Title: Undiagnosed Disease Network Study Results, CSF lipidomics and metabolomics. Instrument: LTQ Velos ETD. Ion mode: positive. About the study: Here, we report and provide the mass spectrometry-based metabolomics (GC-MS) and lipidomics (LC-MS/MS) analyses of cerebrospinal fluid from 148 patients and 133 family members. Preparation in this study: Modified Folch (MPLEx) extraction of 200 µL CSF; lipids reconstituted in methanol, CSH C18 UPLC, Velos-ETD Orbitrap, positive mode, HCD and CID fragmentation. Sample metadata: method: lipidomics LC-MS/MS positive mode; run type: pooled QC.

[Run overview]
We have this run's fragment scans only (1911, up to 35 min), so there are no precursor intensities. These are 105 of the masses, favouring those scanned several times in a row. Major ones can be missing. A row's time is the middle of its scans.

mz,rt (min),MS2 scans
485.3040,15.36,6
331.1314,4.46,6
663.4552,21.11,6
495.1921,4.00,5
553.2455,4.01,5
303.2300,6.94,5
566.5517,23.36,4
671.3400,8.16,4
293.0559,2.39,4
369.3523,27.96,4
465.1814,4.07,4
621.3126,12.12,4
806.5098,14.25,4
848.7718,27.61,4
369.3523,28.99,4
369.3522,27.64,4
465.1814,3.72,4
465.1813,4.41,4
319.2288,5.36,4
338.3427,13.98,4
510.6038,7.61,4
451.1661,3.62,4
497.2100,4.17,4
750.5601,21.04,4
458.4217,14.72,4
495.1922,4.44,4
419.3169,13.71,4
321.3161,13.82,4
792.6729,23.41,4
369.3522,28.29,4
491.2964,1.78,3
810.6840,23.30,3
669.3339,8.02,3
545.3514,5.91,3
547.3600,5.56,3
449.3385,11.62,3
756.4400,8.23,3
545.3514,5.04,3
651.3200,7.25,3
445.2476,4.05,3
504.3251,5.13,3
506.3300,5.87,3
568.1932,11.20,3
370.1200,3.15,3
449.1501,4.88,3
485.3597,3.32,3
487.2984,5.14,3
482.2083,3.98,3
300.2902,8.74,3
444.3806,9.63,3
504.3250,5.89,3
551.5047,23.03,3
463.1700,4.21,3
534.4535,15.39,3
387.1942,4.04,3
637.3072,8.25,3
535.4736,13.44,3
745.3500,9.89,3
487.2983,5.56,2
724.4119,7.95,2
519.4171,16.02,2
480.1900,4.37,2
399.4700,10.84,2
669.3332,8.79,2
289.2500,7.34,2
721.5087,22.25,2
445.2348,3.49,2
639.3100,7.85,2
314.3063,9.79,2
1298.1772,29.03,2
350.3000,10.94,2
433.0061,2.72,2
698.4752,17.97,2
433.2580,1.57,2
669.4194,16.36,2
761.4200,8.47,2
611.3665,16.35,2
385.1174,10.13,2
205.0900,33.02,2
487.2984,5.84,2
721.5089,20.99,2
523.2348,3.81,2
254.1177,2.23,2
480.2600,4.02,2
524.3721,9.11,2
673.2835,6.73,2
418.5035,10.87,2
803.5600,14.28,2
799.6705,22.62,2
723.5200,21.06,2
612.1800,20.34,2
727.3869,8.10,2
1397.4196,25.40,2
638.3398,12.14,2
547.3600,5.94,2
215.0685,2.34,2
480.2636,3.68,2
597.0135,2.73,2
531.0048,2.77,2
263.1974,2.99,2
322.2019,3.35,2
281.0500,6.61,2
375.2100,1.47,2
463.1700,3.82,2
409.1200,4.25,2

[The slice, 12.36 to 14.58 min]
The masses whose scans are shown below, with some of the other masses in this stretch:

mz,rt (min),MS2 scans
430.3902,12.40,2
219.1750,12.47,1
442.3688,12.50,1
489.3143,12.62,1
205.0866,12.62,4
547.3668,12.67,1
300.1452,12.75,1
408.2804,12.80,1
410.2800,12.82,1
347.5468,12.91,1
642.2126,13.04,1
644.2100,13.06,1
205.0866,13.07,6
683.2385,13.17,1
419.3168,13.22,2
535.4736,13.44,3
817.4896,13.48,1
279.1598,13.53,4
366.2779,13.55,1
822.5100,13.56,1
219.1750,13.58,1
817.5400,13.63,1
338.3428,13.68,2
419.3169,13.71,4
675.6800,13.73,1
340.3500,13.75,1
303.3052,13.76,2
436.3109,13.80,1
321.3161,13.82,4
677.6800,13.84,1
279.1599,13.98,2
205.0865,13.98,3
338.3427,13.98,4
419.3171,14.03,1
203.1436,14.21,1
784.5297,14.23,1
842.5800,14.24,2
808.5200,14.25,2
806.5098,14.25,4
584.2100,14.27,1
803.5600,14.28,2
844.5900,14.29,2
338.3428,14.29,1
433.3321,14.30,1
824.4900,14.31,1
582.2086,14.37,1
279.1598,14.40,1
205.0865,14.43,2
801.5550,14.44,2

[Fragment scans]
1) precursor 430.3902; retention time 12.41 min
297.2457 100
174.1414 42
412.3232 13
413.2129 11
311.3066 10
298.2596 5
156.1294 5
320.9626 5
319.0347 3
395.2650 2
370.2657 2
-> Composition C25H52NO4+; not identified further. A better scan would help confirm this.

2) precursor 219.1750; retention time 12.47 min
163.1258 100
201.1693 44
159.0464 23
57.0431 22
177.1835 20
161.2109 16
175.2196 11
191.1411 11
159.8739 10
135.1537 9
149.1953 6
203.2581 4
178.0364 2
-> Ion formula probably C15H23O+. A better scan would help confirm this.

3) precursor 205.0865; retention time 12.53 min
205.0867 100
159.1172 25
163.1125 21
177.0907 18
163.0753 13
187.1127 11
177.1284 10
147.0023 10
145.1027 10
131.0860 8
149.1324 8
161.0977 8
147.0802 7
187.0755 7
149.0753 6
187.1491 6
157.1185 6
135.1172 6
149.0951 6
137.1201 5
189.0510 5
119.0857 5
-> Ion formula probably C12H13O3+. A better scan would help confirm this.

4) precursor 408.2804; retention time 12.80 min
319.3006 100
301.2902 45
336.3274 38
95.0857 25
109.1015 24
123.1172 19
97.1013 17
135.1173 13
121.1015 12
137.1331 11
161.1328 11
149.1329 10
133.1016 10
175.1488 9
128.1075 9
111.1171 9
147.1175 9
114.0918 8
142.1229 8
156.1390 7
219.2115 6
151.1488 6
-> Low-mass fragments fit 161.1328 C12H17+, 156.1390 C9H18NO+, 151.1488 C11H19+, 149.1329 C11H17+, 147.1175 C11H15+, 142.1229 C8H16NO+, 137.1331 C10H17+, 135.1173 C10H15+, 133.1016 C10H13+, 128.1075 C7H14NO+, 123.1172 C9H15+, 121.1015 C9H13+, 114.0918 C6H12NO+, 111.1171 C8H15+, 109.1015 C8H13+, 97.1013 C7H13+, 95.0857 C7H11+.

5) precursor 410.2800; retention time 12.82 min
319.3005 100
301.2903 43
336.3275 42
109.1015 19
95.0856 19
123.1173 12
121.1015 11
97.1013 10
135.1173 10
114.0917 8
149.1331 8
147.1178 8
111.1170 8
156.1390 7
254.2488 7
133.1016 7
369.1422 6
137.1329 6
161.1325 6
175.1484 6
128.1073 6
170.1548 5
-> Low-mass fragments fit 170.1548 C10H20NO+, 161.1325 C12H17+, 156.1390 C9H18NO+, 149.1331 C11H17+, 147.1178 C11H15+, 137.1329 C10H17+, 135.1173 C10H15+, 133.1016 C10H13+, 128.1073 C7H14NO+, 123.1173 C9H15+, 121.1015 C9H13+, 114.0917 C6H12NO+, 111.1170 C8H15+, 109.1015 C8H13+, 97.1013 C7H13+, 95.0856 C7H11+.

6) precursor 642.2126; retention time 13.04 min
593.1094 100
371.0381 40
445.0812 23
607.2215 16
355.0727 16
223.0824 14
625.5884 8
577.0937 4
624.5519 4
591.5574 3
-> Likely siloxane background ion. A better scan would help confirm this.

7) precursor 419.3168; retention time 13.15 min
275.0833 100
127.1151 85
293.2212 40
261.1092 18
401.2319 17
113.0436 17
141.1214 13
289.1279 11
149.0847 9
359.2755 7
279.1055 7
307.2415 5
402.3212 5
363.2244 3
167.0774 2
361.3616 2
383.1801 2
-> Ion formula probably C26H43O4+. Much of the strong signal is not assigned to this ion.

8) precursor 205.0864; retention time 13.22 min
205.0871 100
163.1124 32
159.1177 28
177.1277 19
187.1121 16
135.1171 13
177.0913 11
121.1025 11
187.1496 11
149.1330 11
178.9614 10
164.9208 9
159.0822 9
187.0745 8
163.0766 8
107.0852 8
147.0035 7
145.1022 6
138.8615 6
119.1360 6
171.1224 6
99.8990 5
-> Ion formula probably C12H13O3+. A better scan would help confirm this.

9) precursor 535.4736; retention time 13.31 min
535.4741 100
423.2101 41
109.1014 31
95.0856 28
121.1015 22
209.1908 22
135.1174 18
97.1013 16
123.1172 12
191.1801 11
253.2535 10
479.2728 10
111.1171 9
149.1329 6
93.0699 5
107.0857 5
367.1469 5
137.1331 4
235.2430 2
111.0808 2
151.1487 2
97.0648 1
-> Composition C34H63O4+; not identified further. Class: Glycerolipids.
Assigned peaks:
- 93.0699 C7H9+
- 95.0856 C7H11+
- 97.1013 C7H13+
- 107.0857 C8H11+
- 109.1014 C8H13+
- 111.0808 C7H11O+
- 111.1171 C8H15+
- 121.1015 C9H13+
- 123.1172 C9H15+
- 135.1174 C10H15+
- 137.1331 C10H17+
- 149.1329 C11H17+
- 151.1487 C11H19+
- 191.1801 C14H23+
- 209.1908 C14H25O+
- 235.2430 C17H31+
- 253.2535 C17H33O+
- 535.4741 C34H63O4+ precursor

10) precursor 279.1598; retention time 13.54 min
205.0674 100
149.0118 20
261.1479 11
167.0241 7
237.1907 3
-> Composition C16H23O4+; not identified further. A better scan would help confirm this. Much of the strong signal is not assigned to this ion.

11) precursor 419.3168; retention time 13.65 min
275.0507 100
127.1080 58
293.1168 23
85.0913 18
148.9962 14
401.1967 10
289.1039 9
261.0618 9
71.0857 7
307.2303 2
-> Ion formula probably C26H43O4+. A better scan would help confirm this. Much of the strong signal is not assigned to this ion.

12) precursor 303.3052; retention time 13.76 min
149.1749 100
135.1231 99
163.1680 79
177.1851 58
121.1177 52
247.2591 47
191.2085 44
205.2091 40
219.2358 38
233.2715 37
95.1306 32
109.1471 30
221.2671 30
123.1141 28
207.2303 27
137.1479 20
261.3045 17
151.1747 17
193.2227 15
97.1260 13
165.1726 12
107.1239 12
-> Composition C22H39+; not identified further. A better scan would help confirm this.

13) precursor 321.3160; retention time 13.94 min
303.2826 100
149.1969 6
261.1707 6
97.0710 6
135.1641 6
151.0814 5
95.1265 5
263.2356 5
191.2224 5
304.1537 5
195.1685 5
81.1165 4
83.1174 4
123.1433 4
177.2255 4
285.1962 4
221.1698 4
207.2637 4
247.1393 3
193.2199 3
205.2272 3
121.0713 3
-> Composition C22H41O+; not identified further. A better scan would help confirm this. Much of the strong signal is not assigned to this ion.

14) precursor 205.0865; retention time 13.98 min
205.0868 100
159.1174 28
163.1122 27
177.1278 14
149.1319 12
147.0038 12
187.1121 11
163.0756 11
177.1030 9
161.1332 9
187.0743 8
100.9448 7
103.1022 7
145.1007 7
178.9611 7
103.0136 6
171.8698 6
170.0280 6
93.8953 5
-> Ion formula probably C12H13O3+. A better scan would help confirm this.

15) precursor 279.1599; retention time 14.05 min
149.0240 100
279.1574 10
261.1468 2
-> C16H23O4+; most likely C16H22O4 as [M+H]+. No structure assigned. Class: Benzene and substituted derivatives.
Assigned peaks:
- 149.0240 C8H5O3+
- 279.1574 C16H23O4+ precursor

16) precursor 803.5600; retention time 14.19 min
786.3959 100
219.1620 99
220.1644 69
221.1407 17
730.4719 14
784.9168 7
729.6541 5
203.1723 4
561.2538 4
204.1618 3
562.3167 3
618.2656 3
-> Ion formula probably C48H73N4O6+. What was isolated is the M+2 isotope of that ion.

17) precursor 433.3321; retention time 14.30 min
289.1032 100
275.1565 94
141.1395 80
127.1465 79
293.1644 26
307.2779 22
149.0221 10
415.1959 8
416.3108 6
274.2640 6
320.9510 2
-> Ion formula probably C27H45O4+. A better scan would help confirm this. Much of the strong signal is not assigned to this ion.

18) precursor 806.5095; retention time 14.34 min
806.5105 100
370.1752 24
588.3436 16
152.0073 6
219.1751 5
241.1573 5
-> [M+Na]+ of C48H69N3O6; a weak lead is CC(C)Cc1cc(Cn2c(=O)n(Cc3cc(CC(C)C)c(O)c(C(C)(C)C)c3)c(=O)n(Cc3cc(CC(C)C)c(O)c(C(C)(C)C)c3)c2=O)cc(C(C)(C)C)c1O or something close to it. Class: Benzene and substituted derivatives.
Assigned peaks:
- 152.0073 C3H3N3NaO3+
- 219.1751 C15H23O+
- 241.1573 C15H22NaO+
- 370.1752 C18H25N3NaO4+
- 806.5105 C48H69N3NaO6+ precursor

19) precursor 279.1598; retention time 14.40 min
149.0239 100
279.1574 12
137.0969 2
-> [M+H]+ of C16H22O4; a weak lead is Dibutyl phthalate, CCCCOC(=O)c1ccccc1C(=O)OCCCC or something close to it. Class: Benzene and substituted derivatives.
Assigned peaks:
- 149.0239 C8H5O3+
- 279.1574 C16H23O4+ precursor

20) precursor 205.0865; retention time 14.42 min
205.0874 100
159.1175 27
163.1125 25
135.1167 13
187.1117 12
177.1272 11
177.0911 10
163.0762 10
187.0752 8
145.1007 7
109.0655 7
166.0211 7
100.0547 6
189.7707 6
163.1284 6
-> Ion formula probably C12H13O3+. A better scan would help confirm this.

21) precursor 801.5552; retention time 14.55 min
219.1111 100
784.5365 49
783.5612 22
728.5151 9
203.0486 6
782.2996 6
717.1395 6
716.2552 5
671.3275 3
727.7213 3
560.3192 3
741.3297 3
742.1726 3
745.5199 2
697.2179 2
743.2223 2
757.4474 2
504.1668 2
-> C48H73N4O6+; most likely C48H69N3O6 as [M+NH4]+. No structure assigned. Another ion of the same compound would help confirm this.

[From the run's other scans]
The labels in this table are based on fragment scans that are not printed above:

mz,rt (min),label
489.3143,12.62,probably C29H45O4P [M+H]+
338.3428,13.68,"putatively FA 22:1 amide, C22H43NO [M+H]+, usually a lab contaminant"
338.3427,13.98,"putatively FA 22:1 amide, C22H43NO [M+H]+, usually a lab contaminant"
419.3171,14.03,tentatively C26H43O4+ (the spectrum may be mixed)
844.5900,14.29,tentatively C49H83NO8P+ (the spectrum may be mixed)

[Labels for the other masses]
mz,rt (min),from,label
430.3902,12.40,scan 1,probably C25H52NO4+
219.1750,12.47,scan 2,tentatively C15H23O+
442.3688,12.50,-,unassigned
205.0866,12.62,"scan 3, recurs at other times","tentatively C12H13O3+ (perhaps background, or a peak's tail)"
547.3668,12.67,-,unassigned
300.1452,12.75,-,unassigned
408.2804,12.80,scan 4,unassigned
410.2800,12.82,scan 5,unassigned
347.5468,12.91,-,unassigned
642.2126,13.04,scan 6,probably a siloxane background ion
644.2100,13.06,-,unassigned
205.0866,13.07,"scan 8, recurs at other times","tentatively C12H13O3+ (perhaps background, or a peak's tail)"
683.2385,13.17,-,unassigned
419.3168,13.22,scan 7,tentatively C26H43O4+ (the spectrum may be mixed)
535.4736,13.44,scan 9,C34H63O4+
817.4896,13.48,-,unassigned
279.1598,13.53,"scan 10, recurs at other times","probably C16H23O4+ (the spectrum may be mixed) (perhaps background, or a peak's tail)"
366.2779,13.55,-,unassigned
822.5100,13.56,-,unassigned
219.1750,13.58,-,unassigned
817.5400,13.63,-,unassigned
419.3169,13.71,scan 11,tentatively C26H43O4+ (the spectrum may be mixed)
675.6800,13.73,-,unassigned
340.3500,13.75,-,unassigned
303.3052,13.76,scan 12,probably C22H39+
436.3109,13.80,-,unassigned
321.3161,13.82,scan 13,probably C22H41O+ (the spectrum may be mixed)
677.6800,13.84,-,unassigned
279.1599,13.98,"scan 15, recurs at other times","probably C16H22O4 [M+H]+ (perhaps background, or a peak's tail)"
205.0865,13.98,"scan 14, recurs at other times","tentatively C12H13O3+ (perhaps background, or a peak's tail)"
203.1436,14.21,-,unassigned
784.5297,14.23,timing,"probably [M+H]+ of the molecule that gives 806.5098 (C48H69N3O6), usually a lab contaminant"
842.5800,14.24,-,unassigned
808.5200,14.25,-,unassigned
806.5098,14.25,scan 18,"tentatively CC(C)Cc1cc(Cn2c(=O)n(Cc3cc(CC(C)C)c(O)c(C(C)(C)C)c3)c(=O)n(Cc3cc(CC(C)C)c(O)c(C(C)(C)C)c3)c2=O)cc(C(C)(C)C)c1O or an isomer, C48H69N3O6 [M+Na]+, usually a lab contaminant"
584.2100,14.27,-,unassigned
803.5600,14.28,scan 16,perhaps an isotope peak of C48H73N4O6+
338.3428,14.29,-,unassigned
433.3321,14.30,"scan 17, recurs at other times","tentatively C27H45O4+ (the spectrum may be mixed) (perhaps background, or a peak's tail)"
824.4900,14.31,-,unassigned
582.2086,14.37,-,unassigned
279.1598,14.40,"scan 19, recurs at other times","tentatively Dibutyl phthalate or an isomer, C16H22O4 [M+H]+, usually a lab contaminant (perhaps background, or a peak's tail)"
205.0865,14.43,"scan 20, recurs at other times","tentatively C12H13O3+ (perhaps background, or a peak's tail)"
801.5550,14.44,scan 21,probably C48H69N3O6 [M+NH4]+

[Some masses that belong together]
- At 14.25 min, 2 masses probably come from one molecule, tentatively CC(C)Cc1cc(Cn2c(=O)n(Cc3cc(CC(C)C)c(O)c(C(C)(C)C)c3)c(=O)n(Cc3cc(CC(C)C)c(O)c(C(C)(C)C)c3)c2=O)cc(C(C)(C)C)c1O or an isomer (C48H69N3O6), usually a lab contaminant: 806.5098 [M+Na]+ and 784.5297 [M+H]+.